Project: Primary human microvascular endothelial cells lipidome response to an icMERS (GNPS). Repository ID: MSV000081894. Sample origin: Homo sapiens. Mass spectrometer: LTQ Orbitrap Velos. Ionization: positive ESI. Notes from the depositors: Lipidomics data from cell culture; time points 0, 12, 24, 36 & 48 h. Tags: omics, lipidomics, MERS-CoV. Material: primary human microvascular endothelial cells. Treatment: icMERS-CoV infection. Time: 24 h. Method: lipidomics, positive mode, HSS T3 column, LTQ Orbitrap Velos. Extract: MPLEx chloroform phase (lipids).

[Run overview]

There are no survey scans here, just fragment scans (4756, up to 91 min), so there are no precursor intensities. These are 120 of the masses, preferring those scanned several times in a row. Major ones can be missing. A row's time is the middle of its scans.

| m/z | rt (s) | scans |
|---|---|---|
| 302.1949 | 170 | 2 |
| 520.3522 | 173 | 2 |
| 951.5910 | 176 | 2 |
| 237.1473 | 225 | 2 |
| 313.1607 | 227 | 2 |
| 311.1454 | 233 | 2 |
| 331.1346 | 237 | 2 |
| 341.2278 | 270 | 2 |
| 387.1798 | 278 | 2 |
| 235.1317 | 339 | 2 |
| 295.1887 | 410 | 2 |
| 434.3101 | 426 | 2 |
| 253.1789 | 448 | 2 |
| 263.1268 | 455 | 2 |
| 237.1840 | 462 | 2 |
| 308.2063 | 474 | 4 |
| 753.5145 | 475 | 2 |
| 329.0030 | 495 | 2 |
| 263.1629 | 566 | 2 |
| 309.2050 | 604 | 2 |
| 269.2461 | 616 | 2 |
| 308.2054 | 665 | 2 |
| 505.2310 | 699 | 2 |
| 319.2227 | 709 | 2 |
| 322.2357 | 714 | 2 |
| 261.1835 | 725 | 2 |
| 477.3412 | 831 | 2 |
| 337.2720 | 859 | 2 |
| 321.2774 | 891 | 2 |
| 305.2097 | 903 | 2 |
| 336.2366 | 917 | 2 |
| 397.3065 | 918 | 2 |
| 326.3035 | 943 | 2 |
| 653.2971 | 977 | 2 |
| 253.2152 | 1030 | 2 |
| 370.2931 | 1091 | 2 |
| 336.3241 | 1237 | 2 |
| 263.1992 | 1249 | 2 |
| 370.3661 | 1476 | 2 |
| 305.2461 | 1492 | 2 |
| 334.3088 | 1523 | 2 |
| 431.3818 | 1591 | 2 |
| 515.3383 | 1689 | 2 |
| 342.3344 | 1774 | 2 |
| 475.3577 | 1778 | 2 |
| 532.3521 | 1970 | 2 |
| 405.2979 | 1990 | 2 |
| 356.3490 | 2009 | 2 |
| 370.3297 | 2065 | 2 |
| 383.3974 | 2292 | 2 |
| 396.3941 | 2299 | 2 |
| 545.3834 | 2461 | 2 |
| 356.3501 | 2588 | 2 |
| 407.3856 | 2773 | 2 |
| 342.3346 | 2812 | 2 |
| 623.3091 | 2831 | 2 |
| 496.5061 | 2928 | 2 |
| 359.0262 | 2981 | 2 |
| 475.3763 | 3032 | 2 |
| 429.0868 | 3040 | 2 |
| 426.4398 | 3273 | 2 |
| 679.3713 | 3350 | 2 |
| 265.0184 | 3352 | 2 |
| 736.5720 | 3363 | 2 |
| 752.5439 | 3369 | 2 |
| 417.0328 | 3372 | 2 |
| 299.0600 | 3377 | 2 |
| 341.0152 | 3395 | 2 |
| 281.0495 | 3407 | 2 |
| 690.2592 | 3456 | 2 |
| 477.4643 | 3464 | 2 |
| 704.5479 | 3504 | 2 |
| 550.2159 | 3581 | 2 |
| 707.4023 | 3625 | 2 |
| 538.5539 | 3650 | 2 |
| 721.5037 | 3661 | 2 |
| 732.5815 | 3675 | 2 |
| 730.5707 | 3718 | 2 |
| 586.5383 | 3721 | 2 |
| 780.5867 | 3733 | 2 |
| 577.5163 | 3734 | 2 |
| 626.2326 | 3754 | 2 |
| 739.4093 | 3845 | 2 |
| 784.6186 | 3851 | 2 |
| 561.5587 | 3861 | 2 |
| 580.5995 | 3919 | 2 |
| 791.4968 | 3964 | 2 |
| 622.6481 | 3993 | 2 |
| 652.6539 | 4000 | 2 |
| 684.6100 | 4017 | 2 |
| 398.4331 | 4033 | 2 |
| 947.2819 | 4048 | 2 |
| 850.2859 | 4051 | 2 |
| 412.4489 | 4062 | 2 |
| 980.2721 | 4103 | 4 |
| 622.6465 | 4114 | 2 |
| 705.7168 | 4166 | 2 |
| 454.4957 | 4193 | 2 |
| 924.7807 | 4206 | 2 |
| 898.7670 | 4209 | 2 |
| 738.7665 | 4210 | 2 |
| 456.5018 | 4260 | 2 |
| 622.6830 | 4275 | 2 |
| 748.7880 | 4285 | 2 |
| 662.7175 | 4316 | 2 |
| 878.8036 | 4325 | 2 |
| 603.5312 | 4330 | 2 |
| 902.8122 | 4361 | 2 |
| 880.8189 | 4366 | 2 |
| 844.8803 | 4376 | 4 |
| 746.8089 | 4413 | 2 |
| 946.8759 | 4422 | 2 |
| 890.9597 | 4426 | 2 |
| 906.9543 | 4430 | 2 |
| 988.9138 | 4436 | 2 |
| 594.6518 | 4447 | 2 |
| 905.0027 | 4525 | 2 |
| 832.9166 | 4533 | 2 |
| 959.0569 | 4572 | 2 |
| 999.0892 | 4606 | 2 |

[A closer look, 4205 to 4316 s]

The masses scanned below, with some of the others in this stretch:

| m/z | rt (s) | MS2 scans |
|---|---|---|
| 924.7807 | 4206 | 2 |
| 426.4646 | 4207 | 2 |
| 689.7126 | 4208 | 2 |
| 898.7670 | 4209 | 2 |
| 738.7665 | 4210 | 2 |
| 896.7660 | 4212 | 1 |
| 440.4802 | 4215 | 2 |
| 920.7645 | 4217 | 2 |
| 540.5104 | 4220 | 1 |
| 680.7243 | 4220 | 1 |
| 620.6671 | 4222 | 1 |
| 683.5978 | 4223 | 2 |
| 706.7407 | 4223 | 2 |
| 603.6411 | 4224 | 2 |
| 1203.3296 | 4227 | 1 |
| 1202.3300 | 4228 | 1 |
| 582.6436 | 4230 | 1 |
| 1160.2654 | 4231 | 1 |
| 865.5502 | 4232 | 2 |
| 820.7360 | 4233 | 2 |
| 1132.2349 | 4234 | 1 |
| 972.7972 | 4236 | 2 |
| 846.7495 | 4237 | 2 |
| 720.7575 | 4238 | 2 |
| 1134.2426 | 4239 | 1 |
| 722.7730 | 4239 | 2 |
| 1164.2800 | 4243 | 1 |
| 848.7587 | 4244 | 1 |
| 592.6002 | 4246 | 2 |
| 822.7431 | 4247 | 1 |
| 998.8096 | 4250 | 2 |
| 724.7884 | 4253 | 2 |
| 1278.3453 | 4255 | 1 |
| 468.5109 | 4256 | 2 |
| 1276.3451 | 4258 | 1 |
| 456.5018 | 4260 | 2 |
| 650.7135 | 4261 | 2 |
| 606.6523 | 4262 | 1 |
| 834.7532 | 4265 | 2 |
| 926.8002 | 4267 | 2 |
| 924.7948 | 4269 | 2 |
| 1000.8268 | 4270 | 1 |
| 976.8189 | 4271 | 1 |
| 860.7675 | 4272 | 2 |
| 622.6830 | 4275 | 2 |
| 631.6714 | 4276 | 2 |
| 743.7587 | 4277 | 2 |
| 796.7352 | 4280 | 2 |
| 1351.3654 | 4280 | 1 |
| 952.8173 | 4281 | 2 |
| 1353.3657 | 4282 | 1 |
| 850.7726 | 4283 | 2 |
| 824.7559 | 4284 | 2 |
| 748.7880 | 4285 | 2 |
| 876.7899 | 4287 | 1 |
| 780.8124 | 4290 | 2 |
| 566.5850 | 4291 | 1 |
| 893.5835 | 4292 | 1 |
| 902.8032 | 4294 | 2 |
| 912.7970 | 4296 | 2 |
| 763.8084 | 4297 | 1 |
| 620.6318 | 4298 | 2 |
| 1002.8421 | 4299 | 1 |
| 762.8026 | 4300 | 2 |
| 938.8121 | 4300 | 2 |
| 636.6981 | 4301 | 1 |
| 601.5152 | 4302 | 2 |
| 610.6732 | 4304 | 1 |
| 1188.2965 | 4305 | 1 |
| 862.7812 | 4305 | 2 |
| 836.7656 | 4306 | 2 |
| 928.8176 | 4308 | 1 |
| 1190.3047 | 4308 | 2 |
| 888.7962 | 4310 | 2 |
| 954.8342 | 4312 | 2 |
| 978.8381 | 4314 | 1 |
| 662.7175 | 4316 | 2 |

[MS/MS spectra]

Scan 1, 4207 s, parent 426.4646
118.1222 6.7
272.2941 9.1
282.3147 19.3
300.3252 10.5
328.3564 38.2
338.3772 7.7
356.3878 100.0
The ion is C28H60NO+. (p = 0.97).
Peaks: 356.3878 C23H50NO+ (loss of C5H10); 338.3772 C23H48N+ (loss of C5H12O); 328.3564 C21H46NO+ (loss of C7H14); 300.3252 C19H42NO+; 282.3147 C19H40N+; 272.2941 C17H38NO+; 118.1222 C6H16NO+

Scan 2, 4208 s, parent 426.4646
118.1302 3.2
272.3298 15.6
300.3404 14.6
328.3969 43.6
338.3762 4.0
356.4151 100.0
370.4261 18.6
The ion is C28H60NO+. This scan alone may not settle the call. Some main peaks are unassigned, so the spectrum may be mixed.

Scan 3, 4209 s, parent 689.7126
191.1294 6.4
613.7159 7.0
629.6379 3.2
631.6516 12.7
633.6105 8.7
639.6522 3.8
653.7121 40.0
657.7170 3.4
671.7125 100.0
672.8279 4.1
Reads as inorganic or metal-containing ion. (p = 0.65)

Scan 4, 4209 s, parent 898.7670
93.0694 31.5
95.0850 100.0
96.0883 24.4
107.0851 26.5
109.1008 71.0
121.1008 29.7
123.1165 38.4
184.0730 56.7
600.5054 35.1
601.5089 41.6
Small ions: 123.1165 C9H15+, 121.1008 C9H13+, 109.1008 C8H13+, 107.0851 C8H11+, 95.0850 C7H11+, 93.0694 C7H9+.

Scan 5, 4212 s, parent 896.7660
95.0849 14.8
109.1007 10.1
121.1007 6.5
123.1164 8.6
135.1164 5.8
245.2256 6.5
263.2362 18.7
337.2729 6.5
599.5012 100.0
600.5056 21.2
Lipid: TG 54:6 (C57H98O6, [M+NH4]+).
Peaks: 599.5012 C39H67O4+; 337.2729 C21H37O3+; 263.2362 C18H31O+; 245.2256 C18H29+; 135.1164 C10H15+; 123.1164 C9H15+; 121.1007 C9H13+; 109.1007 C8H13+; 95.0849 C7H11+

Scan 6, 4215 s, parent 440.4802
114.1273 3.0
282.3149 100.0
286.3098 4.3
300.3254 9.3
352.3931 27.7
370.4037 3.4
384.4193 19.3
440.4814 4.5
The ion is C29H62NO+. (p = 0.99).
Peaks: 440.4814 C29H62NO+ precursor; 384.4193 C25H54NO+ (loss of C4H8); 352.3931 C24H50N+ (loss of C5H12O); 300.3254 C19H42NO+; 286.3098 C18H40NO+; 282.3149 C19H40N+

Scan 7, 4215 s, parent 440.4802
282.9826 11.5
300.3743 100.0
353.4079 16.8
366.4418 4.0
The ion is C29H62NO+. This scan alone may not settle the call.

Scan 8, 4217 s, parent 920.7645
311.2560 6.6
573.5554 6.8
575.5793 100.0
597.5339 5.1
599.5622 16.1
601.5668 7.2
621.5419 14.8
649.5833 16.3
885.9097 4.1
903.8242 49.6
Ion formula probably C59H102NO6+.

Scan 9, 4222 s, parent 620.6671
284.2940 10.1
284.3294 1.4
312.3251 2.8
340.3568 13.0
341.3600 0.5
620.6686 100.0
Ion formula probably C42H86NO+. (p = 0.67).
Peaks: 620.6686 C42H86NO+ precursor; 340.3568 C22H46NO+; 312.3251 C20H42NO+; 284.3294 C19H42N+; 284.2940 C18H38NO+

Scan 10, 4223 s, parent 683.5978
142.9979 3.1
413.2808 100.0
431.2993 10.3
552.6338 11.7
Ion formula probably C42H83O4S+. This scan alone may not settle the call. Some main peaks are unassigned, so the spectrum may be mixed.

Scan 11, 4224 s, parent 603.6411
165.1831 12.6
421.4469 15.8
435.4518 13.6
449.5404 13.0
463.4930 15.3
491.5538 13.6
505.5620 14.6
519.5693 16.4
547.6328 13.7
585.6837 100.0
Ion formula probably C42H83O+. This scan alone may not settle the call.

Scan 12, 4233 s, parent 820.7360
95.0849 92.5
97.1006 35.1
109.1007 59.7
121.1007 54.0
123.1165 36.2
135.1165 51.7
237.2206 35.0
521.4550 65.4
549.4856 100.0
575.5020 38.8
Level 3: TG 48:2 | C51H94O6 | [M+NH4]+.
Peaks: 575.5020 C37H67O4+; 549.4856 C35H65O4+; 521.4550 C33H61O4+; 237.2206 C16H29O+; 135.1165 C10H15+; 123.1165 C9H15+; 121.1007 C9H13+; 109.1007 C8H13+; 97.1006 C7H13+; 95.0849 C7H11+

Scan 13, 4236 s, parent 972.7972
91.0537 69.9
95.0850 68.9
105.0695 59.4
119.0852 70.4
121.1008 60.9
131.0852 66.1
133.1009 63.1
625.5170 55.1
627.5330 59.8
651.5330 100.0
Level 3: TG 60:10 | C63H102O6 | [M+NH4]+.
Peaks: 651.5330 C43H71O4+; 627.5330 C41H71O4+; 625.5170 C41H69O4+; 133.1009 C10H13+; 131.0852 C10H11+; 121.1008 C9H13+; 119.0852 C9H11+; 105.0695 C8H9+; 95.0850 C7H11+; 91.0537 C7H7+

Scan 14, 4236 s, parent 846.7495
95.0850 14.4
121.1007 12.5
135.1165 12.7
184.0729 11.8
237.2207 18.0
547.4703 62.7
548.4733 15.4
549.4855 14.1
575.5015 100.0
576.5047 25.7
triacylglycerol; TG 50:3; C53H96O6; [M+NH4]+.
Peaks: 575.5015 C37H67O4+; 549.4855 C35H65O4+; 547.4703 C35H63O4+; 237.2207 C16H29O+; 135.1165 C10H15+; 121.1007 C9H13+; 95.0850 C7H11+

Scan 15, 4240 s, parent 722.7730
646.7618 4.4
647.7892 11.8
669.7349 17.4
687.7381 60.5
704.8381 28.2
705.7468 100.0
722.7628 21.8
Losses from the precursor: NH3 to 705.7468, H2O + NH3 to 687.7381.

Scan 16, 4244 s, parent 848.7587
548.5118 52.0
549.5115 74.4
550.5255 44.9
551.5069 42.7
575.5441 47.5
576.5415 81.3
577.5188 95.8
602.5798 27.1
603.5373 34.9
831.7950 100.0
Ion formula probably C53H100NO6+. What was isolated is the M+2 isotope of that ion.

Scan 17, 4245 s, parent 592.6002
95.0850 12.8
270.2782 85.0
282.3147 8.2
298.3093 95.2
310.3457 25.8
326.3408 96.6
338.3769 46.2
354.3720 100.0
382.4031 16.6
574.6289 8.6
Ion formula probably C39H78NO2+. (p = 0.90).
Peaks: 382.4031 C25H52NO+; 354.3720 C23H48NO+; 338.3769 C23H48N+; 326.3408 C21H44NO+; 310.3457 C21H44N+; 298.3093 C19H40NO+; 282.3147 C19H40N+; 270.2782 C17H36NO+; 95.0850 C7H11+

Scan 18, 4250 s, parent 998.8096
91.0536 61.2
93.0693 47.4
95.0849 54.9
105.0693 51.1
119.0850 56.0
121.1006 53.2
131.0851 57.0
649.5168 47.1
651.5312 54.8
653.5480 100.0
[M+NH4]+ of TG 62:11, C65H104O6 (rule-based lipid annotation).
Peaks: 653.5480 C43H73O4+; 651.5312 C43H71O4+; 649.5168 C43H69O4+; 131.0851 C10H11+; 121.1006 C9H13+; 119.0850 C9H11+; 105.0693 C8H9+; 95.0849 C7H11+; 93.0693 C7H9+; 91.0536 C7H7+

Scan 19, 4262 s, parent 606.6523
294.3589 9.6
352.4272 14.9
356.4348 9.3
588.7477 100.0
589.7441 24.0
Reads as inorganic or metal-containing ion. This scan alone may not settle the call. (p = 0.78)

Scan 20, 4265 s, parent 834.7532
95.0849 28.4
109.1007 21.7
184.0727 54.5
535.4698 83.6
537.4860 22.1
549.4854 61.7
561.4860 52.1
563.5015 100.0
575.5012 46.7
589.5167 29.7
[M+NH4]+ of TG 49:2, C52H96O6 (rule-based lipid annotation).
Peaks: 589.5167 C38H69O4+; 575.5012 C37H67O4+; 563.5015 C36H67O4+; 561.4860 C36H65O4+; 549.4854 C35H65O4+; 537.4860 C34H65O4+; 535.4698 C34H63O4+; 109.1007 C8H13+; 95.0849 C7H11+

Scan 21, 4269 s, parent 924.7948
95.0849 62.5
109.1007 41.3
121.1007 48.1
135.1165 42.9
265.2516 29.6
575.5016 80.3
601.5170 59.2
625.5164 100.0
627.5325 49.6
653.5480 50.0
Level 3: TG 56:6 | C59H102O6 | [M+NH4]+.
Peaks: 653.5480 C43H73O4+; 627.5325 C41H71O4+; 625.5164 C41H69O4+; 601.5170 C39H69O4+; 575.5016 C37H67O4+; 265.2516 C18H33O+; 135.1165 C10H15+; 121.1007 C9H13+; 109.1007 C8H13+; 95.0849 C7H11+

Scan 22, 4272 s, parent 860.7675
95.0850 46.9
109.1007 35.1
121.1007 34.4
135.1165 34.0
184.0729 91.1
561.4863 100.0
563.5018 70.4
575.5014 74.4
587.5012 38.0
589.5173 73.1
[M+NH4]+ of TG 51:3, C54H98O6 (rule-based lipid annotation).
Peaks: 589.5173 C38H69O4+; 587.5012 C38H67O4+; 575.5014 C37H67O4+; 563.5018 C36H67O4+; 561.4863 C36H65O4+; 135.1165 C10H15+; 121.1007 C9H13+; 109.1007 C8H13+; 95.0850 C7H11+

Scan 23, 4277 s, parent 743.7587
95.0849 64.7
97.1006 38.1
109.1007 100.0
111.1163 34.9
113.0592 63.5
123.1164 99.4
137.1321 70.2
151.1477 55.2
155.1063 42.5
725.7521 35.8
Formula candidates: C51H99O2+, score 0.68. The first would be C51H98O2 as [M+H]+. Under C51H99O2+: fragment formulas: 725.7521 C51H97O+, 155.1063 C9H15O2+, 151.1477 C11H19+, 137.1321 C10H17+, 123.1164 C9H15+, 113.0592 C6H9O2+, 111.1163 C8H15+, 109.1007 C8H13+, 97.1006 C7H13+, 95.0849 C7H11+.

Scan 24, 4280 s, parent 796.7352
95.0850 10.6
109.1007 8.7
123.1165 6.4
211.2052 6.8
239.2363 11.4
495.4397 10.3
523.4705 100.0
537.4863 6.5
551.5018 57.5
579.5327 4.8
[M+NH4]+ of TG 46:0, C49H94O6 (rule-based lipid annotation).
Peaks: 579.5327 C37H71O4+; 551.5018 C35H67O4+; 537.4863 C34H65O4+; 523.4705 C33H63O4+; 495.4397 C31H59O4+; 239.2363 C16H31O+; 211.2052 C14H27O+; 123.1165 C9H15+; 109.1007 C8H13+; 95.0850 C7H11+

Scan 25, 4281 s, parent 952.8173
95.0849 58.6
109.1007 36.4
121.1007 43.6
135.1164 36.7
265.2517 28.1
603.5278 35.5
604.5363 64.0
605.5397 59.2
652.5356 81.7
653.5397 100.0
The ion is C61H108NO6+. What was isolated is the M+2 isotope of that ion. (p = 0.98)

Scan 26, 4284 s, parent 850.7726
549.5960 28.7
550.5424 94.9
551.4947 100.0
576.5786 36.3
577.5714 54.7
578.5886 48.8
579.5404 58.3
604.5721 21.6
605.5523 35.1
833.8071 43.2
The ion is C53H102NO6+. What was isolated is the M+2 isotope of that ion.

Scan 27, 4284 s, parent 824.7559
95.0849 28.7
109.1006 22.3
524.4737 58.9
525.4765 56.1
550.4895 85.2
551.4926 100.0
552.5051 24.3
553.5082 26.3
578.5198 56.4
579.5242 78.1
Ion formula probably C51H100NO6+. What was isolated is the M+2 isotope of that ion.

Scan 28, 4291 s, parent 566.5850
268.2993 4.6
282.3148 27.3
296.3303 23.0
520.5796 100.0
Ion C37H76NO2+, likely [M+H]+ of C37H75NO2; structure open. (p = 0.96).
Candidates for C37H75NO2 [M+H]+, with the chance of each: CCCCCCCCCCCCCCCCCCNC(CCCCCCCCCCCCCCCCC)C(=O)O (in silico), p=9%; CCCCCCCCCCCCCCCCCCC(NCCCCCCCCCCCCCCCCC)C(=O)O (in silico), p=6%; CCCCCCCCCCCCCCCCCCCC(NCCCCCCCCCCCCCCCC)C(=O)O (in silico), p=3%; none of these, p=82%
Peaks: 520.5796 C36H74N+ (loss of CH2O2); 296.3303 C20H42N+; 282.3148 C19H40N+; 268.2993 C18H38N+

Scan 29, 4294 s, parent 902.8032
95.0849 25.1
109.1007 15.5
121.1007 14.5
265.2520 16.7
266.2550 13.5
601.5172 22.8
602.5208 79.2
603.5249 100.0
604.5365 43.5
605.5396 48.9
Small ions: 121.1007 C9H13+, 109.1007 C8H13+, 95.0849 C7H11+.

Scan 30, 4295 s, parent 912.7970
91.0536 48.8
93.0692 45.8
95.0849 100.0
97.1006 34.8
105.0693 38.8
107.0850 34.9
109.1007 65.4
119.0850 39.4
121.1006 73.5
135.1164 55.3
Ion C58H106NO6+, likely [M+NH4]+ of C58H102O6; structure open. (p = 0.94).
Peaks: 135.1164 C10H15+; 121.1006 C9H13+; 119.0850 C9H11+; 109.1007 C8H13+; 107.0850 C8H11+; 105.0693 C8H9+; 97.1006 C7H13+; 95.0849 C7H11+; 93.0692 C7H9+; 91.0536 C7H7+

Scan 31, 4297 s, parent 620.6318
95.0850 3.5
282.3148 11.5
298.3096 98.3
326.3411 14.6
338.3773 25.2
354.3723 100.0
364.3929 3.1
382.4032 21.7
The ion is C41H82NO2+. (p = 0.97).
Peaks: 382.4032 C25H52NO+; 354.3723 C23H48NO+; 338.3773 C23H48N+; 326.3411 C21H44NO+; 298.3096 C19H40NO+; 282.3148 C19H40N+

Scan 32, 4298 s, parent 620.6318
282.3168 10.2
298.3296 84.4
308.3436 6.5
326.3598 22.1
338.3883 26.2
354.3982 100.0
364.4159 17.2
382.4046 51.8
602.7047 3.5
The ion is C41H82NO2+. This scan alone may not settle the call. Some main peaks are unassigned, so the spectrum may be mixed.

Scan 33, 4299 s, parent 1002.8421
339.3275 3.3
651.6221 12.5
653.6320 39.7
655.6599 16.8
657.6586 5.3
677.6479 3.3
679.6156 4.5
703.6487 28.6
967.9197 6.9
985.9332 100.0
Ion formula probably C65H112NO6+. Some main peaks are unassigned, so the spectrum may be mixed.

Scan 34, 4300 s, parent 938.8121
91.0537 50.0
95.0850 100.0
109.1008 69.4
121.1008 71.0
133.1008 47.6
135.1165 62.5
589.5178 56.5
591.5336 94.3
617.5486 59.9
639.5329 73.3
triacylglycerol; TG 57:6; C60H104O6; [M+NH4]+.
Peaks: 639.5329 C42H71O4+; 617.5486 C40H73O4+; 591.5336 C38H71O4+; 589.5178 C38H69O4+; 135.1165 C10H15+; 133.1008 C10H13+; 121.1008 C9H13+; 109.1008 C8H13+; 95.0850 C7H11+; 91.0537 C7H7+

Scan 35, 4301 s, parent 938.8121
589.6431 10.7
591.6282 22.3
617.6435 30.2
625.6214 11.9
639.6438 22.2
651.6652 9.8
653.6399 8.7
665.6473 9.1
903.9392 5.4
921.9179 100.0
Ion formula probably C60H108NO6+. Some main peaks are unassigned, so the spectrum may be mixed.

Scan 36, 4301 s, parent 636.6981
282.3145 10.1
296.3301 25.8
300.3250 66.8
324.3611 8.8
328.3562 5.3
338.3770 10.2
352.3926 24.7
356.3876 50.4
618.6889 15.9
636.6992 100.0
Ion formula probably C43H90NO+. (p = 0.66).
Peaks: 636.6992 C43H90NO+ precursor; 618.6889 C43H88N+ (loss of H2O); 356.3876 C23H50NO+; 352.3926 C24H50N+; 338.3770 C23H48N+; 328.3562 C21H46NO+; 324.3611 C22H46N+; 300.3250 C19H42NO+; 296.3301 C20H42N+; 282.3145 C19H40N+

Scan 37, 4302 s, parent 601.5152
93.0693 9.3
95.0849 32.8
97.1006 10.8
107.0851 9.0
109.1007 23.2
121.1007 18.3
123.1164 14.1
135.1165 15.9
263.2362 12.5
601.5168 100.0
Ion C39H69O4+, likely [M+H-H2O]+ of C39H70O5; structure open. (p = 0.84).
Peaks: 601.5168 C39H69O4+ precursor; 263.2362 C18H31O+; 135.1165 C10H15+; 123.1164 C9H15+; 121.1007 C9H13+; 109.1007 C8H13+; 107.0851 C8H11+; 97.1006 C7H13+; 95.0849 C7H11+; 93.0693 C7H9+

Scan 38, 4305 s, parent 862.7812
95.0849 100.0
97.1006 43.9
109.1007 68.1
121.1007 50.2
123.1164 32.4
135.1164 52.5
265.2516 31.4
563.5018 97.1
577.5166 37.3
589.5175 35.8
Lipid: TG 51:2 (C54H100O6, [M+NH4]+).
Peaks: 589.5175 C38H69O4+; 577.5166 C37H69O4+; 563.5018 C36H67O4+; 265.2516 C18H33O+; 135.1164 C10H15+; 123.1164 C9H15+; 121.1007 C9H13+; 109.1007 C8H13+; 97.1006 C7H13+; 95.0849 C7H11+

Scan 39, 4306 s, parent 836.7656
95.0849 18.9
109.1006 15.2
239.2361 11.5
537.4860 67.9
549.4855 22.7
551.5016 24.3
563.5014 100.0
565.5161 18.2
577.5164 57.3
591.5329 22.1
Level 3: TG 49:1 | C52H98O6 | [M+NH4]+.
Peaks: 591.5329 C38H71O4+; 577.5164 C37H69O4+; 565.5161 C36H69O4+; 563.5014 C36H67O4+; 551.5016 C35H67O4+; 549.4855 C35H65O4+; 537.4860 C34H65O4+; 239.2361 C16H31O+; 109.1006 C8H13+; 95.0849 C7H11+

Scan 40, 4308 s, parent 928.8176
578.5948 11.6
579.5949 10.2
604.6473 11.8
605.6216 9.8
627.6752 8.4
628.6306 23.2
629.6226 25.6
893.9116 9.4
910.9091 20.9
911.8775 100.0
Ion formula probably C59H108NO6+. What was isolated is the M+2 isotope of that ion.

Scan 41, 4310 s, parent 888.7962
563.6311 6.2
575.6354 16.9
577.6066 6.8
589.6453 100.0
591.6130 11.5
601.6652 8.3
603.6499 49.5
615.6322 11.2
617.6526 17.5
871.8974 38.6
The ion is C56H106NO6+. This scan alone may not settle the call.

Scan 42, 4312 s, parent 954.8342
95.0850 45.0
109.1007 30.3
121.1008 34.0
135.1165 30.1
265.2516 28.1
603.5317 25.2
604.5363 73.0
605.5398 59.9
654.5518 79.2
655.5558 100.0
The ion is C61H110NO6+. (p = 0.93) Class: Glycerolipids. What was isolated is the M+2 isotope of that ion.

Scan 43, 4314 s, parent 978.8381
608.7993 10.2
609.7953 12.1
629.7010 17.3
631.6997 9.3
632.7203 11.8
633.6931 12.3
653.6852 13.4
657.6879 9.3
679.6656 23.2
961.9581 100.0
Ion formula probably C63H110NO6+. What was isolated is the M+2 isotope of that ion.

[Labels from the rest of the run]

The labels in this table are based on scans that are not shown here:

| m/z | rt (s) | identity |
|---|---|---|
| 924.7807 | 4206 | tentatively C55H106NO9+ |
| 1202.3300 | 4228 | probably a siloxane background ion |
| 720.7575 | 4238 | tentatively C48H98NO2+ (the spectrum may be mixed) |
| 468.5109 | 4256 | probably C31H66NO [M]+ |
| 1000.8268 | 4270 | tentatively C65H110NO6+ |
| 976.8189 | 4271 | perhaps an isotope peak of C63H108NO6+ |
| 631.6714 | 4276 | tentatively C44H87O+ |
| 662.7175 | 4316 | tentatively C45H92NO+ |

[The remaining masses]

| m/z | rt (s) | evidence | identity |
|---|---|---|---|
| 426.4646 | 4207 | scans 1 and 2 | C28H60NO+ |
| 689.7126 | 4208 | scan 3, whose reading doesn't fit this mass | no label |
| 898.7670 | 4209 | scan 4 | no label |
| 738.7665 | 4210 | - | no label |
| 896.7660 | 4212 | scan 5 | TG 54:6, C57H98O6 [M+NH4]+ |
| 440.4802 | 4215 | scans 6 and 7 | C29H62NO+ |
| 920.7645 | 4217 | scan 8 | tentatively C59H102NO6+ |
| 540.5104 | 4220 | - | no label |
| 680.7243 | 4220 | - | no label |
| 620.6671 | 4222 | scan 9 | tentatively C42H86NO+ |
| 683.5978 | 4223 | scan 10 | tentatively C42H83O4S+ (the spectrum may be mixed) |
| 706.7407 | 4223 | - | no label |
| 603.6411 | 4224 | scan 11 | tentatively C42H83O+ |
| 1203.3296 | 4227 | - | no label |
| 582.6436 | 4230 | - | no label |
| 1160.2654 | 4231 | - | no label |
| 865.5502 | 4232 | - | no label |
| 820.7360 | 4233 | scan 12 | TG 48:2, C51H94O6 [M+NH4]+ |
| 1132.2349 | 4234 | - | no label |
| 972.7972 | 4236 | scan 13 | TG 60:10, C63H102O6 [M+NH4]+ |
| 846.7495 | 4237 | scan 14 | TG 50:3, C53H96O6 [M+NH4]+ |
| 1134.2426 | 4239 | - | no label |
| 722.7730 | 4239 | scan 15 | no label |
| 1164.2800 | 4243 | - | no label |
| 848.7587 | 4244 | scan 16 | perhaps an isotope peak of C53H100NO6+ |
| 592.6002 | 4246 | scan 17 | tentatively C39H78NO2+ |
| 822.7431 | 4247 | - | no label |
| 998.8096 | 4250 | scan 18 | TG 62:11, C65H104O6 [M+NH4]+ |
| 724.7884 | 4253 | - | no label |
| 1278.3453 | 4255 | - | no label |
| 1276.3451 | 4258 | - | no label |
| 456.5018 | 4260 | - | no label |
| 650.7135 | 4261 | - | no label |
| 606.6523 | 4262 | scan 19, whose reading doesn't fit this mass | no label |
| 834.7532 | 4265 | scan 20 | TG 49:2, C52H96O6 [M+NH4]+ |
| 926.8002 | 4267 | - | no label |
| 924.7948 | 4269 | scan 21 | TG 56:6, C59H102O6 [M+NH4]+ |
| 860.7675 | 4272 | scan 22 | TG 51:3, C54H98O6 [M+NH4]+ |
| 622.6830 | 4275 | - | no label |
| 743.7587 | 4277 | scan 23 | no label |
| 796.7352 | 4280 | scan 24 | TG 46:0, C49H94O6 [M+NH4]+ |
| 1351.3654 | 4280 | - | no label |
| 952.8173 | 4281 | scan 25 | perhaps an isotope peak of C61H108NO6+ |
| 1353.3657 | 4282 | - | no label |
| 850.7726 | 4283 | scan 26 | perhaps an isotope peak of C53H102NO6+ |
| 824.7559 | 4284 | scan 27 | perhaps an isotope peak of C51H100NO6+ |
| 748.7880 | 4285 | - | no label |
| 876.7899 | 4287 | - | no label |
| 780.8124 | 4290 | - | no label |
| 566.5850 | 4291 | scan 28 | probably C37H75NO2 [M+H]+ |
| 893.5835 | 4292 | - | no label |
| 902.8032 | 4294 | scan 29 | no label |
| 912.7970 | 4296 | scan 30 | probably C58H102O6 [M+NH4]+ |
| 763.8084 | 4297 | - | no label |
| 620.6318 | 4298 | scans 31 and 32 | C41H82NO2+ |
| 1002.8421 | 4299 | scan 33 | tentatively C65H112NO6+ (the spectrum may be mixed) |
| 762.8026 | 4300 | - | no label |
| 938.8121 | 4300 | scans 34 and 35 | TG 57:6, C60H104O6 [M+NH4]+ |
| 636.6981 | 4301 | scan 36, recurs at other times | tentatively C43H90NO+ (perhaps background, or a peak's tail) |
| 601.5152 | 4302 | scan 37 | probably C39H70O5 [M+H-H2O]+ |
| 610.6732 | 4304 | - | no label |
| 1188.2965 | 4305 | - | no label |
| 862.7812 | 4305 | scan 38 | TG 51:2, C54H100O6 [M+NH4]+ |
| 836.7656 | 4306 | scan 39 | TG 49:1, C52H98O6 [M+NH4]+ |
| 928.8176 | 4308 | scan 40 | perhaps an isotope peak of C59H108NO6+ |
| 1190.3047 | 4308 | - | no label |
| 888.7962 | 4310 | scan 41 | probably C56H106NO6+ |
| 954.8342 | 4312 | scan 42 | perhaps an isotope peak of C61H110NO6+ |
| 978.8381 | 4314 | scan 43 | perhaps an isotope peak of C63H110NO6+ |